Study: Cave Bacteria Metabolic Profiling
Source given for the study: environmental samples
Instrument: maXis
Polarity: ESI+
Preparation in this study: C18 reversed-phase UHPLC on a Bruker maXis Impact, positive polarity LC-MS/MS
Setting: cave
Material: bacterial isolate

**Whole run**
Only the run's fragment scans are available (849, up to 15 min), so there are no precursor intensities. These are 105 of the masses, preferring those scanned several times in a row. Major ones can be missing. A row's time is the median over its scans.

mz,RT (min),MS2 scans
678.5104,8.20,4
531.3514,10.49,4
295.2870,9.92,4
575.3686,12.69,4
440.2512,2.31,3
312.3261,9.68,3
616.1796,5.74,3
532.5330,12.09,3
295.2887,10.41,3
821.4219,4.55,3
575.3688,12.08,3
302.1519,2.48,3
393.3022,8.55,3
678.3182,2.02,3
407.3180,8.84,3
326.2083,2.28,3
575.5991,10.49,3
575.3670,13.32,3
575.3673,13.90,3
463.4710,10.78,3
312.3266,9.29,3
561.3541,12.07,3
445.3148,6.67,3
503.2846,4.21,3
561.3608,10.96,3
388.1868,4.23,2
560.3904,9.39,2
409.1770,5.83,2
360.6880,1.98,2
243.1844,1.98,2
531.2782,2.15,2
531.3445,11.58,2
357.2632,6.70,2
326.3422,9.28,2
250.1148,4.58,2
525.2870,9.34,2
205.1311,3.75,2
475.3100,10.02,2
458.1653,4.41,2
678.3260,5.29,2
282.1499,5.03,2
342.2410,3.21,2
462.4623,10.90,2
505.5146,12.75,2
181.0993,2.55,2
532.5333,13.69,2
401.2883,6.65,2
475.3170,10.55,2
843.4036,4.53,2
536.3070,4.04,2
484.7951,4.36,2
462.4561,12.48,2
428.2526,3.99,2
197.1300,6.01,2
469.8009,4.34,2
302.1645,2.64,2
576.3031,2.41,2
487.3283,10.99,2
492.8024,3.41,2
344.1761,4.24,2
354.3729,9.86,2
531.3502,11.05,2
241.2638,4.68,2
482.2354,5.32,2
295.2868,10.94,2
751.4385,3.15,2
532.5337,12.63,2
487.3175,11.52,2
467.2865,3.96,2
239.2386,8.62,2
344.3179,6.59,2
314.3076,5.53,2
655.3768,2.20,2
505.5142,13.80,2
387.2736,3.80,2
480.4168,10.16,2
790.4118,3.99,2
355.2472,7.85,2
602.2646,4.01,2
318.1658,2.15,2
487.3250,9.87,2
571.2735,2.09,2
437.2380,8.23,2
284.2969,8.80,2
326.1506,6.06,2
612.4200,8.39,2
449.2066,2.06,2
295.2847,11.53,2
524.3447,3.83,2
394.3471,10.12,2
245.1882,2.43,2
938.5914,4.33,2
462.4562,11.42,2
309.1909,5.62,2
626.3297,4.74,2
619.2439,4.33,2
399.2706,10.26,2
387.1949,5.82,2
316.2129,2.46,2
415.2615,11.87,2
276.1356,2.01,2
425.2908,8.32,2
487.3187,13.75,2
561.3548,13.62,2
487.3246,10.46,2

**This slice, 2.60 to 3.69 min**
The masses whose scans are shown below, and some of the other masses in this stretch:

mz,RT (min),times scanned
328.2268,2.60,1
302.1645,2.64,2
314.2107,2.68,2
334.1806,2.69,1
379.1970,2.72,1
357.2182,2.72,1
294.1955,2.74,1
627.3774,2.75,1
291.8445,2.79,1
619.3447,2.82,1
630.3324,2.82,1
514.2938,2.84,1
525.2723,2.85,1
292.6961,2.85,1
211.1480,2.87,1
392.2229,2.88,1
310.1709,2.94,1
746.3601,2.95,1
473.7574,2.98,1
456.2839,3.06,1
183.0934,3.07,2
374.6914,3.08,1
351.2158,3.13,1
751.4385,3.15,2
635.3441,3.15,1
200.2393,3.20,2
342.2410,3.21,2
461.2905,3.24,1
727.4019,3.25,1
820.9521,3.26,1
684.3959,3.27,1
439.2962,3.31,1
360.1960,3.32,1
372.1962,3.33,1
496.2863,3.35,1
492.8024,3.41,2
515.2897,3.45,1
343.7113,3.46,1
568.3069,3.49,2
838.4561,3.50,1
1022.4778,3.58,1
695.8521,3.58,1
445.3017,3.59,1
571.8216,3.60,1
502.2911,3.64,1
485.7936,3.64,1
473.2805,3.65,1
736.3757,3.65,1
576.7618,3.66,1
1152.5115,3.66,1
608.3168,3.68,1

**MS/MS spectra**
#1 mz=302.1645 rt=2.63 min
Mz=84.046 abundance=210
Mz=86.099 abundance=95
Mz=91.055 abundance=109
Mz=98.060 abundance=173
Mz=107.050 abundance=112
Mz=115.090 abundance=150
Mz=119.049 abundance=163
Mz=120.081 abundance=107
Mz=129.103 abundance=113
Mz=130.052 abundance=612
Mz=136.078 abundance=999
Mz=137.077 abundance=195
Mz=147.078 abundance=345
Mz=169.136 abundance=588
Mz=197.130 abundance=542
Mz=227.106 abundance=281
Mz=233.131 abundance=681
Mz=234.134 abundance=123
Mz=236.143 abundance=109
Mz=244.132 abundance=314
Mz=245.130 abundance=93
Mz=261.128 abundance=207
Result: Fragments with one fitting formula: 84.046 C4H6NO+. No formula scored well. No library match.

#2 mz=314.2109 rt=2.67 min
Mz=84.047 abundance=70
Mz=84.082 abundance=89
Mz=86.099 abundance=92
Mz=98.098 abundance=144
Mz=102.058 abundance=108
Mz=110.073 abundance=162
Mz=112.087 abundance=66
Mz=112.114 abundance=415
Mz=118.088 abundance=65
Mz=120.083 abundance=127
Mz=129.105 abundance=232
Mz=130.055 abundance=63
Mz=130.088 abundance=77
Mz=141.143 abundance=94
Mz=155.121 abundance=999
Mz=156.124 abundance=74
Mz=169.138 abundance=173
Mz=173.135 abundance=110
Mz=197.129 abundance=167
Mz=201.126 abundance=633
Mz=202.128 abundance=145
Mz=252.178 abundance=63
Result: The ion is C15H28N3O4+. This scan alone may not settle the call. Some main peaks are unassigned, so the spectrum may be mixed.

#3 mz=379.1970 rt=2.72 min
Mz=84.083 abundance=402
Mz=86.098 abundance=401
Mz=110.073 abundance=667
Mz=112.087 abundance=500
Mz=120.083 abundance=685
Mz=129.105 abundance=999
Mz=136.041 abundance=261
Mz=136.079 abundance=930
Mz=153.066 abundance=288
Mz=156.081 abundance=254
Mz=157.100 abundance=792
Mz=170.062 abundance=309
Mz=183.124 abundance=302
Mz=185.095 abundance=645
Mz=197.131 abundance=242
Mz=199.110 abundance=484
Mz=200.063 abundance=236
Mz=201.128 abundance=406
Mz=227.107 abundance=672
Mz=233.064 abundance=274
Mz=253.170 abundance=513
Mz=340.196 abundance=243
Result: Likely formula C16H28N4O5 ([M+Na]+, ion C16H28N4NaO5+). This ion alone may not settle the call. Estimated probability 0.78.
Fragment ions: 253.170 = C15H22N2Na+; 233.064 = C8H10N4NaO3+; 201.128 = C14H17O+; 200.063 = C5H11N3NaO4+; 183.124 = C8H15N4O+; 156.081 = C11H10N+; 136.041 = C7H6NO2+; 112.087 = C5H10N3+; 86.098 = C5H12N+; 84.083 = C5H10N+

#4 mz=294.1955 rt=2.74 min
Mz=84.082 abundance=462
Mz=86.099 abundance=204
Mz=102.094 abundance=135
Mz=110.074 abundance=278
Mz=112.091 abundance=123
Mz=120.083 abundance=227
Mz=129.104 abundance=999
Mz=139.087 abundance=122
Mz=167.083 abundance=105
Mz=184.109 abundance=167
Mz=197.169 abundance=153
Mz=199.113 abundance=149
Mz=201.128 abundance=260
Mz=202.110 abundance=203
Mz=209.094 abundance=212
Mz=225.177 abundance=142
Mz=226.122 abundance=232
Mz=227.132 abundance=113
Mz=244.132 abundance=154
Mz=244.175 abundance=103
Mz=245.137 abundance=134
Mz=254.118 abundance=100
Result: Fragments with one fitting formula: 84.082 C5H10N+. No formula scored well. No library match.

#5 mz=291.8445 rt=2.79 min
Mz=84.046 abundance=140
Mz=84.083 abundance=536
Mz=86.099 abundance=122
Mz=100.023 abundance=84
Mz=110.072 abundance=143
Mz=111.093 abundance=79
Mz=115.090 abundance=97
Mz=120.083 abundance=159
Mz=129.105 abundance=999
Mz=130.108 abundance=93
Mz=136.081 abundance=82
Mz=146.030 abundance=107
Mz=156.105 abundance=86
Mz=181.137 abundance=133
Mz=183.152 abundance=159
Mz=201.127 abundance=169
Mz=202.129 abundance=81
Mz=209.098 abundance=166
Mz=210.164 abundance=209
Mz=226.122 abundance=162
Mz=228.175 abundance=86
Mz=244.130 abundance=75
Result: Fragments with one fitting formula: 84.046 C4H6NO+. No formula scored well. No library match.

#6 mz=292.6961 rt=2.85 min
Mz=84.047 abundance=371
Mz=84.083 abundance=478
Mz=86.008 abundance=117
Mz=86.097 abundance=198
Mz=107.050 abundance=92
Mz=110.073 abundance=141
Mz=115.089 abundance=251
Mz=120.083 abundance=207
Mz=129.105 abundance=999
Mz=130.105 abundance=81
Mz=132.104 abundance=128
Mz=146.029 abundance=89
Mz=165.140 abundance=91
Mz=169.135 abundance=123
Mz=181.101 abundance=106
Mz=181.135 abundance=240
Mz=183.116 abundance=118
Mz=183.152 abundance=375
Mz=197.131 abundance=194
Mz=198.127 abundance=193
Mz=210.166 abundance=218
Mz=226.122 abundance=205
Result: Fragments with one fitting formula: 86.097 C5H12N+, 84.083 C5H10N+. No formula scored well. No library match.

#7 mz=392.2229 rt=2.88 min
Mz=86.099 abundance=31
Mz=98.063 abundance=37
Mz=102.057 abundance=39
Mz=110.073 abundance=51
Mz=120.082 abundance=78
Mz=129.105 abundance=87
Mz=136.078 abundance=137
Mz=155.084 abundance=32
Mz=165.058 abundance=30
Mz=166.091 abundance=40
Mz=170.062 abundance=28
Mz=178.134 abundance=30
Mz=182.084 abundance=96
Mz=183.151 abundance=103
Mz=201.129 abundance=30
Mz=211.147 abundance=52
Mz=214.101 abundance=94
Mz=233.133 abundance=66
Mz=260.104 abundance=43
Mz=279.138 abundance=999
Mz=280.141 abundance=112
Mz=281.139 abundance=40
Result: Likely formula C20H29N3O5 ([M+H]+, ion C20H30N3O5+). This scan alone may not settle the call. Estimated probability 0.77.
Fragment ions: 281.139 = C15H21O5+; 279.138 = C19H19O2+; 260.104 = C13H14N3O3+; 233.133 = C18H17+; 211.147 = C16H19+; 183.151 = C10H19N2O+; 136.078 = C8H10NO+; 120.082 = C8H10N+

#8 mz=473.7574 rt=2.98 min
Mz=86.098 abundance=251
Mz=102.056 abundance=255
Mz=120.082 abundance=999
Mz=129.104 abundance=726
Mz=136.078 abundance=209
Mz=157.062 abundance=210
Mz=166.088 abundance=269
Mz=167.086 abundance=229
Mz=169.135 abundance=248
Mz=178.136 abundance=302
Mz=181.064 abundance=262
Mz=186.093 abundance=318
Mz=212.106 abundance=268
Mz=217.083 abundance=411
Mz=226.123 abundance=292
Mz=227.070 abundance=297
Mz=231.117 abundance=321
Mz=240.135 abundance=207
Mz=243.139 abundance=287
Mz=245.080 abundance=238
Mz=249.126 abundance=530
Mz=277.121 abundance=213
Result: Fragments with one fitting formula: 102.056 C4H8NO2+, 86.098 C5H12N+. No formula scored well. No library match.

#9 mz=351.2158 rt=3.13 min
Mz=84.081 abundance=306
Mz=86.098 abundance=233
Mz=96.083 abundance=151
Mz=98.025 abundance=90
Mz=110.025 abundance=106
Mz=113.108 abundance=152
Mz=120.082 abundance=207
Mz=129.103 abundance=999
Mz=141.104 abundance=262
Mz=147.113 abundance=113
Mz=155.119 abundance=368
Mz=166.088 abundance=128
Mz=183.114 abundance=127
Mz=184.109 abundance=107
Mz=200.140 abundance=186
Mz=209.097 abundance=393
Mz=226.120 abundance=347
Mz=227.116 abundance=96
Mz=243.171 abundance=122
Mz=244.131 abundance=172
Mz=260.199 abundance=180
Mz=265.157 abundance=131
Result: Fragments with one fitting formula: 113.108 C6H13N2+, 98.025 C4H4NO2+, 96.083 C6H10N+, 86.098 C5H12N+, 84.081 C5H10N+. No formula scored well. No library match.

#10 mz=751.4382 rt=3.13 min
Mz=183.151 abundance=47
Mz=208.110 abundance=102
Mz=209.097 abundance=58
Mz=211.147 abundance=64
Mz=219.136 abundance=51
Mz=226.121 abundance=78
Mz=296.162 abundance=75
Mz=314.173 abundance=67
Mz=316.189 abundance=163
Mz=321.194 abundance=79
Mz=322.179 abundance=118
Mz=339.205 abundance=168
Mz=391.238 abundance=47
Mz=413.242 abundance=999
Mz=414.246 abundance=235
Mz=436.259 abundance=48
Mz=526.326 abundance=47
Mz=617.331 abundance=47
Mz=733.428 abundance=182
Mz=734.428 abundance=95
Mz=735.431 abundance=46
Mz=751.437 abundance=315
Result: Losses from the precursor: H2O to 733.428. Formula candidates: C39H63N2O12+ 0.11. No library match.

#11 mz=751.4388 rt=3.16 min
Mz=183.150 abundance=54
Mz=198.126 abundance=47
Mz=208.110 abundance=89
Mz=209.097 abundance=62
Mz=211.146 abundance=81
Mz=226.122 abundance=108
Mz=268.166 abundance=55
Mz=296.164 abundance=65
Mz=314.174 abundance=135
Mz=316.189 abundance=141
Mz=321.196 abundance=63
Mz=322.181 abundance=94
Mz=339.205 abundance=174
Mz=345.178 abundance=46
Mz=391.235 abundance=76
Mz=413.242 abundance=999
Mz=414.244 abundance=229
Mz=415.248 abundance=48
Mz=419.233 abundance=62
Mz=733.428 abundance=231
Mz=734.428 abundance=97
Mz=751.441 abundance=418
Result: Losses from the precursor: H2O to 733.428. Formula candidates: C39H63N2O12+ 0.11. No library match.

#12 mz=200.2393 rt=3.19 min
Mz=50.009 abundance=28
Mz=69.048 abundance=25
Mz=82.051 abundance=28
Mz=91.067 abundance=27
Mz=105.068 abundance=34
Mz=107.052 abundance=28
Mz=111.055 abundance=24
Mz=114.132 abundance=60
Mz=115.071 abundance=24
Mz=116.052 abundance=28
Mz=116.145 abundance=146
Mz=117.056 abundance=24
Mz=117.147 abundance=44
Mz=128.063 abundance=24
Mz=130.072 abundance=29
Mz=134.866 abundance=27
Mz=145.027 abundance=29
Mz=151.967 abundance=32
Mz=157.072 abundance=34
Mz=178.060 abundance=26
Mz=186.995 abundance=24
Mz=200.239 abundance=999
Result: Fragments with one fitting formula: 116.145 C7H18N+. No formula scored well. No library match.

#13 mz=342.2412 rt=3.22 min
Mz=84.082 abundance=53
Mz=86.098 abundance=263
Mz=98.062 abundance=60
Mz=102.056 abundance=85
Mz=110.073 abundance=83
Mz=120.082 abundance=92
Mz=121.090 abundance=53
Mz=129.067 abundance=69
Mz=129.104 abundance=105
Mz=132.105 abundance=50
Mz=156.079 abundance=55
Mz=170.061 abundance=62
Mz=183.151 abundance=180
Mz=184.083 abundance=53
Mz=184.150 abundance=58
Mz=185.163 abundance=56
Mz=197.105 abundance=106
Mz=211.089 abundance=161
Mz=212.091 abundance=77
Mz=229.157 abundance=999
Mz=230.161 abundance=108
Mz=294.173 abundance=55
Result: Tentatively diprotin A, CCC(C)C(N)C(=O)N1CCCC1C(=O)NC(C(=O)O)C(C)CC or a related isomer (C17H31N3O4, [M+H]+). Estimated probability 0.57. Likely class: Carboxylic acids and derivatives.
Structure candidates for C17H31N3O4 [M+H]+, most likely first: diprotin A, CCC(C)C(N)C(=O)N1CCCC1C(=O)NC(C(=O)O)C(C)CC: 0.20; none of these: 0.80
Fragment ions: 183.151 = C10H19N2O+; 170.061 = C11H8NO+; 129.104 = C6H13N2O+; 129.067 = C5H9N2O2+; 120.082 = C8H10N+; 102.056 = C4H8NO2+; 84.082 = C5H10N+

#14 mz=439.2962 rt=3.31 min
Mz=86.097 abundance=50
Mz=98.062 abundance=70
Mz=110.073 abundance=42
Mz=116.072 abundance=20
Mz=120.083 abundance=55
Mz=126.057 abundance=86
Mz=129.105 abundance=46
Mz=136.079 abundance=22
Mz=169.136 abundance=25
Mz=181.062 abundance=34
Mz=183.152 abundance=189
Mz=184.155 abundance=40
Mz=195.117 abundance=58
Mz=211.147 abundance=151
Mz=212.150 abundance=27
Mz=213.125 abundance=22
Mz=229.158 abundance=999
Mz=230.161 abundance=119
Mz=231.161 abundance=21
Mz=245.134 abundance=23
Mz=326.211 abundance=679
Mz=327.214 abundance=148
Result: Likely formula C22H38N4O5 ([M+H]+, ion C22H39N4O5+). Estimated probability 0.96. Likely class: Polypeptides.
Structure candidates for C22H38N4O5 [M+H]+, most likely first: CC(C)CC(N)C(=O)N1CCCC1C(=O)N1CCCC1C(=O)NC(CC(C)C)C(=O)O: 0.09; CCC(C)C(N)C(=O)N1CCCC1C(=O)N1CCCC1C(=O)NC(CC(C)C)C(=O)O (in silico): 0.07; CCC(C)C(NC(=O)C1CCCN1C(=O)C1CCCN1C(=O)C(N)CC(C)C)C(=O)O (in silico): 0.04; CCC(C)C(N)C(=O)N1CCCC1C(=O)N1CCCC1C(=O)NC(C(=O)O)C(C)CC (in silico): 0.04; none of these: 0.76
Fragment ions: 229.158 = C16H21O+; 211.147 = C16H19+; 195.117 = C15H15+; 120.083 = C8H10N+; 86.097 = C5H12N+

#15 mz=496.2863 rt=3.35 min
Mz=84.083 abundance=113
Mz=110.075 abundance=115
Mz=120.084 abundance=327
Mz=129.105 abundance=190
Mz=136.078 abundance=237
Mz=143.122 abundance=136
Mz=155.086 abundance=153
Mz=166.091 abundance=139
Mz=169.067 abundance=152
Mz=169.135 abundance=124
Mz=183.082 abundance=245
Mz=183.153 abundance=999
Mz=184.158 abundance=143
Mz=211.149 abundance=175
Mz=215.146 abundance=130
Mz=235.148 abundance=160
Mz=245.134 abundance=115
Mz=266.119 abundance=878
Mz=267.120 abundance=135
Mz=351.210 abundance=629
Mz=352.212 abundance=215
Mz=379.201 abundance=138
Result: Fragments with one fitting formula: 169.135 C9H17N2O+. No formula scored well. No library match.

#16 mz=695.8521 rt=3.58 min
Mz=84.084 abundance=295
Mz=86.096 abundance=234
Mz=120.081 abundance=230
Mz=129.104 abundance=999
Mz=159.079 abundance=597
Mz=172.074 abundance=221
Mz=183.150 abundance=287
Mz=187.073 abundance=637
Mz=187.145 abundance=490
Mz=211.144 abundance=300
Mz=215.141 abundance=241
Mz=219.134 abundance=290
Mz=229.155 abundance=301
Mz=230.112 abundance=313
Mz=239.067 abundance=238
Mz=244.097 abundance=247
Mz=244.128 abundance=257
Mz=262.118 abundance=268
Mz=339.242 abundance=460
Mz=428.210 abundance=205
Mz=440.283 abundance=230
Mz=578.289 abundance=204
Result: Fragments with one fitting formula: 86.096 C5H12N+. No formula scored well. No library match.

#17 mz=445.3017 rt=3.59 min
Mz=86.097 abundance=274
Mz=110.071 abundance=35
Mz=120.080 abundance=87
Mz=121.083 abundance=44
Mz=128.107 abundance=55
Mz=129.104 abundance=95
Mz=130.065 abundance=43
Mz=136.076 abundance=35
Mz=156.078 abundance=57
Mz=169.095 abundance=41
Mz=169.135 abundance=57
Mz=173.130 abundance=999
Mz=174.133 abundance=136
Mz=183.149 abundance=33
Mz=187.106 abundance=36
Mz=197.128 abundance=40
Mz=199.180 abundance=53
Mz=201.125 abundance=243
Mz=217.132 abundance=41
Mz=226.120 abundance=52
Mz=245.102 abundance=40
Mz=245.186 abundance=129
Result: Likely formula C21H40N4O6 ([M+H]+, ion C21H41N4O6+). Estimated probability 0.92.
Fragment ions: 245.186 = C12H25N2O3+; 245.102 = C11H17O6+; 199.180 = C11H23N2O+; 197.128 = C10H17N2O2+; 173.130 = C8H17N2O2+; 169.135 = C9H17N2O+; 130.065 = C9H8N+; 128.107 = C7H14NO+; 120.080 = C8H10N+; 86.097 = C5H12N+

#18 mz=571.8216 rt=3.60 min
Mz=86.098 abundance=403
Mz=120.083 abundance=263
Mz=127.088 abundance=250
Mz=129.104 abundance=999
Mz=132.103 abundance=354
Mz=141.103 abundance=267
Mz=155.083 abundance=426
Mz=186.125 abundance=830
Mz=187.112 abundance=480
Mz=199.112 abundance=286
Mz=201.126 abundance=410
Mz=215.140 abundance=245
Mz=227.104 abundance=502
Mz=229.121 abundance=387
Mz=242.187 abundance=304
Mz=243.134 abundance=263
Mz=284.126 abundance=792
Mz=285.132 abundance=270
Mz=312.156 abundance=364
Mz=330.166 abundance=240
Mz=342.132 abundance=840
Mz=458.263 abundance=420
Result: Fragments with one fitting formula: 127.088 C6H11N2O+, 86.098 C5H12N+. No formula scored well. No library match.

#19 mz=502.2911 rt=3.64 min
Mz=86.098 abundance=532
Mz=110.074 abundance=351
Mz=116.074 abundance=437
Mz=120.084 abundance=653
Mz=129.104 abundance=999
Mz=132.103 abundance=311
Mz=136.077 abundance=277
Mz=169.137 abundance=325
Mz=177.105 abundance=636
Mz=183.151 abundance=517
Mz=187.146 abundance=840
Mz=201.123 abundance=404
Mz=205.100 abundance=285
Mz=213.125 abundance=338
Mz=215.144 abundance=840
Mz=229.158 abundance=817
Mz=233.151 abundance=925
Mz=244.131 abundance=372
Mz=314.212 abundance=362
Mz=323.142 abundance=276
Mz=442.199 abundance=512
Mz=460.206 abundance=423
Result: Fragments with one fitting formula: 129.104 C6H13N2O+, 86.098 C5H12N+. No formula scored well. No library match.

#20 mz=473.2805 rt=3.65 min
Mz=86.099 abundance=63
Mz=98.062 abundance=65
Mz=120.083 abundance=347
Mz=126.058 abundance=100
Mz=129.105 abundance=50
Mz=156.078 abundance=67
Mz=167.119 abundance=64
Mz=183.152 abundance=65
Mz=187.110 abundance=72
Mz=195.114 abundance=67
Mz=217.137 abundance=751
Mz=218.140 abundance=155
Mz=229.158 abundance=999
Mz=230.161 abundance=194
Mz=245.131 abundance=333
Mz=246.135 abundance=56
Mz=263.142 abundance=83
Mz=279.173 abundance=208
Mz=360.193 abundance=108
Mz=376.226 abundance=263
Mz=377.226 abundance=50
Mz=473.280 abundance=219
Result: Likely formula C25H36N4O5 ([M+H]+, ion C25H37N4O5+). Estimated probability 0.98. Likely class: Polypeptides.
Fragment ions: 473.280 = C25H37N4O5+ precursor; 377.226 = C24H29N2O2+; 229.158 = C16H21O+; 195.114 = C10H15N2O2+; 167.119 = C9H15N2O+; 98.062 = C5H8NO+

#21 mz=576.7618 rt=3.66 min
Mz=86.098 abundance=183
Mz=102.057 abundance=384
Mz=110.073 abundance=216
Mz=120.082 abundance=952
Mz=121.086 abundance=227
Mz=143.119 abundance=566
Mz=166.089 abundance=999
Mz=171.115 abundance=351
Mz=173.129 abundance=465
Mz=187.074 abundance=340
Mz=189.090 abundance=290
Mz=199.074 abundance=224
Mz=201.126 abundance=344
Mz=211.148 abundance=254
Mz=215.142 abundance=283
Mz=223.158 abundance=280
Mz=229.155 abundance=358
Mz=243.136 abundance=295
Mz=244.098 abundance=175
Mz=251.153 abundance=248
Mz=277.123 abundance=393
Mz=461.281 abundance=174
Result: Fragments with one fitting formula: 102.057 C4H8NO2+, 86.098 C5H12N+. No formula scored well. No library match.

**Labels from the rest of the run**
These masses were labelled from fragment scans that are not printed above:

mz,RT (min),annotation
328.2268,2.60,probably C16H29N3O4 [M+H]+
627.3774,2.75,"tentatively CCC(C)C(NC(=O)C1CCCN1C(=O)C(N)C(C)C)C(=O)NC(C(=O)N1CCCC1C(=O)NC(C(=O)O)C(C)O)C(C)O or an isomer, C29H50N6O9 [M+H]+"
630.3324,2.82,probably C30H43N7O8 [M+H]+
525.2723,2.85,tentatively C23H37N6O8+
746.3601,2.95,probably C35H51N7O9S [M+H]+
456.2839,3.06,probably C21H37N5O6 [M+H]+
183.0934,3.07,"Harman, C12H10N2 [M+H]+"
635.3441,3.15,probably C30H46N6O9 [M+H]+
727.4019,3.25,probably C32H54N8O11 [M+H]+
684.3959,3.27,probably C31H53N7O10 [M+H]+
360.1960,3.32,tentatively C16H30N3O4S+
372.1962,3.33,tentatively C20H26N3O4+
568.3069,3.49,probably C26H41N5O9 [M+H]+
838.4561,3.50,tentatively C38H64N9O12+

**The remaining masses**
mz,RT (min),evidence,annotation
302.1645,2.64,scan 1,unassigned
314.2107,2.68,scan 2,probably C15H28N3O4+ (the spectrum may be mixed)
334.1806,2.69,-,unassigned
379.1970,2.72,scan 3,probably C16H28N4O5 [M+Na]+
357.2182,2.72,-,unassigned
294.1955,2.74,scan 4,unassigned
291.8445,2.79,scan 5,unassigned
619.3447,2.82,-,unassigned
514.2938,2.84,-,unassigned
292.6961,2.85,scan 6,unassigned
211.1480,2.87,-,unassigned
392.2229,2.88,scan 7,probably C20H29N3O5 [M+H]+
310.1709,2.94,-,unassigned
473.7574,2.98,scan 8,unassigned
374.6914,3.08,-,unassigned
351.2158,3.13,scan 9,unassigned
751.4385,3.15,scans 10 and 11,unassigned
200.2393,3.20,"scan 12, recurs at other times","unassigned (perhaps background, or a peak's tail)"
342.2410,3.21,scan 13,"tentatively diprotin A or an isomer, C17H31N3O4 [M+H]+"
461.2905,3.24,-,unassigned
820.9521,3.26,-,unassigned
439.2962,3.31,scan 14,probably C22H38N4O5 [M+H]+
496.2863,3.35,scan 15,unassigned
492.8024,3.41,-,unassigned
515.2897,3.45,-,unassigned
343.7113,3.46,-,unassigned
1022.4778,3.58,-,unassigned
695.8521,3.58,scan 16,unassigned
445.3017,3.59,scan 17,probably C21H40N4O6 [M+H]+
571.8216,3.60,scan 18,unassigned
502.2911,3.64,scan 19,unassigned
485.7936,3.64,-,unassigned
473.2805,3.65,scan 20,probably C25H36N4O5 [M+H]+
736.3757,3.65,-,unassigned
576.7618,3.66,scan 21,unassigned
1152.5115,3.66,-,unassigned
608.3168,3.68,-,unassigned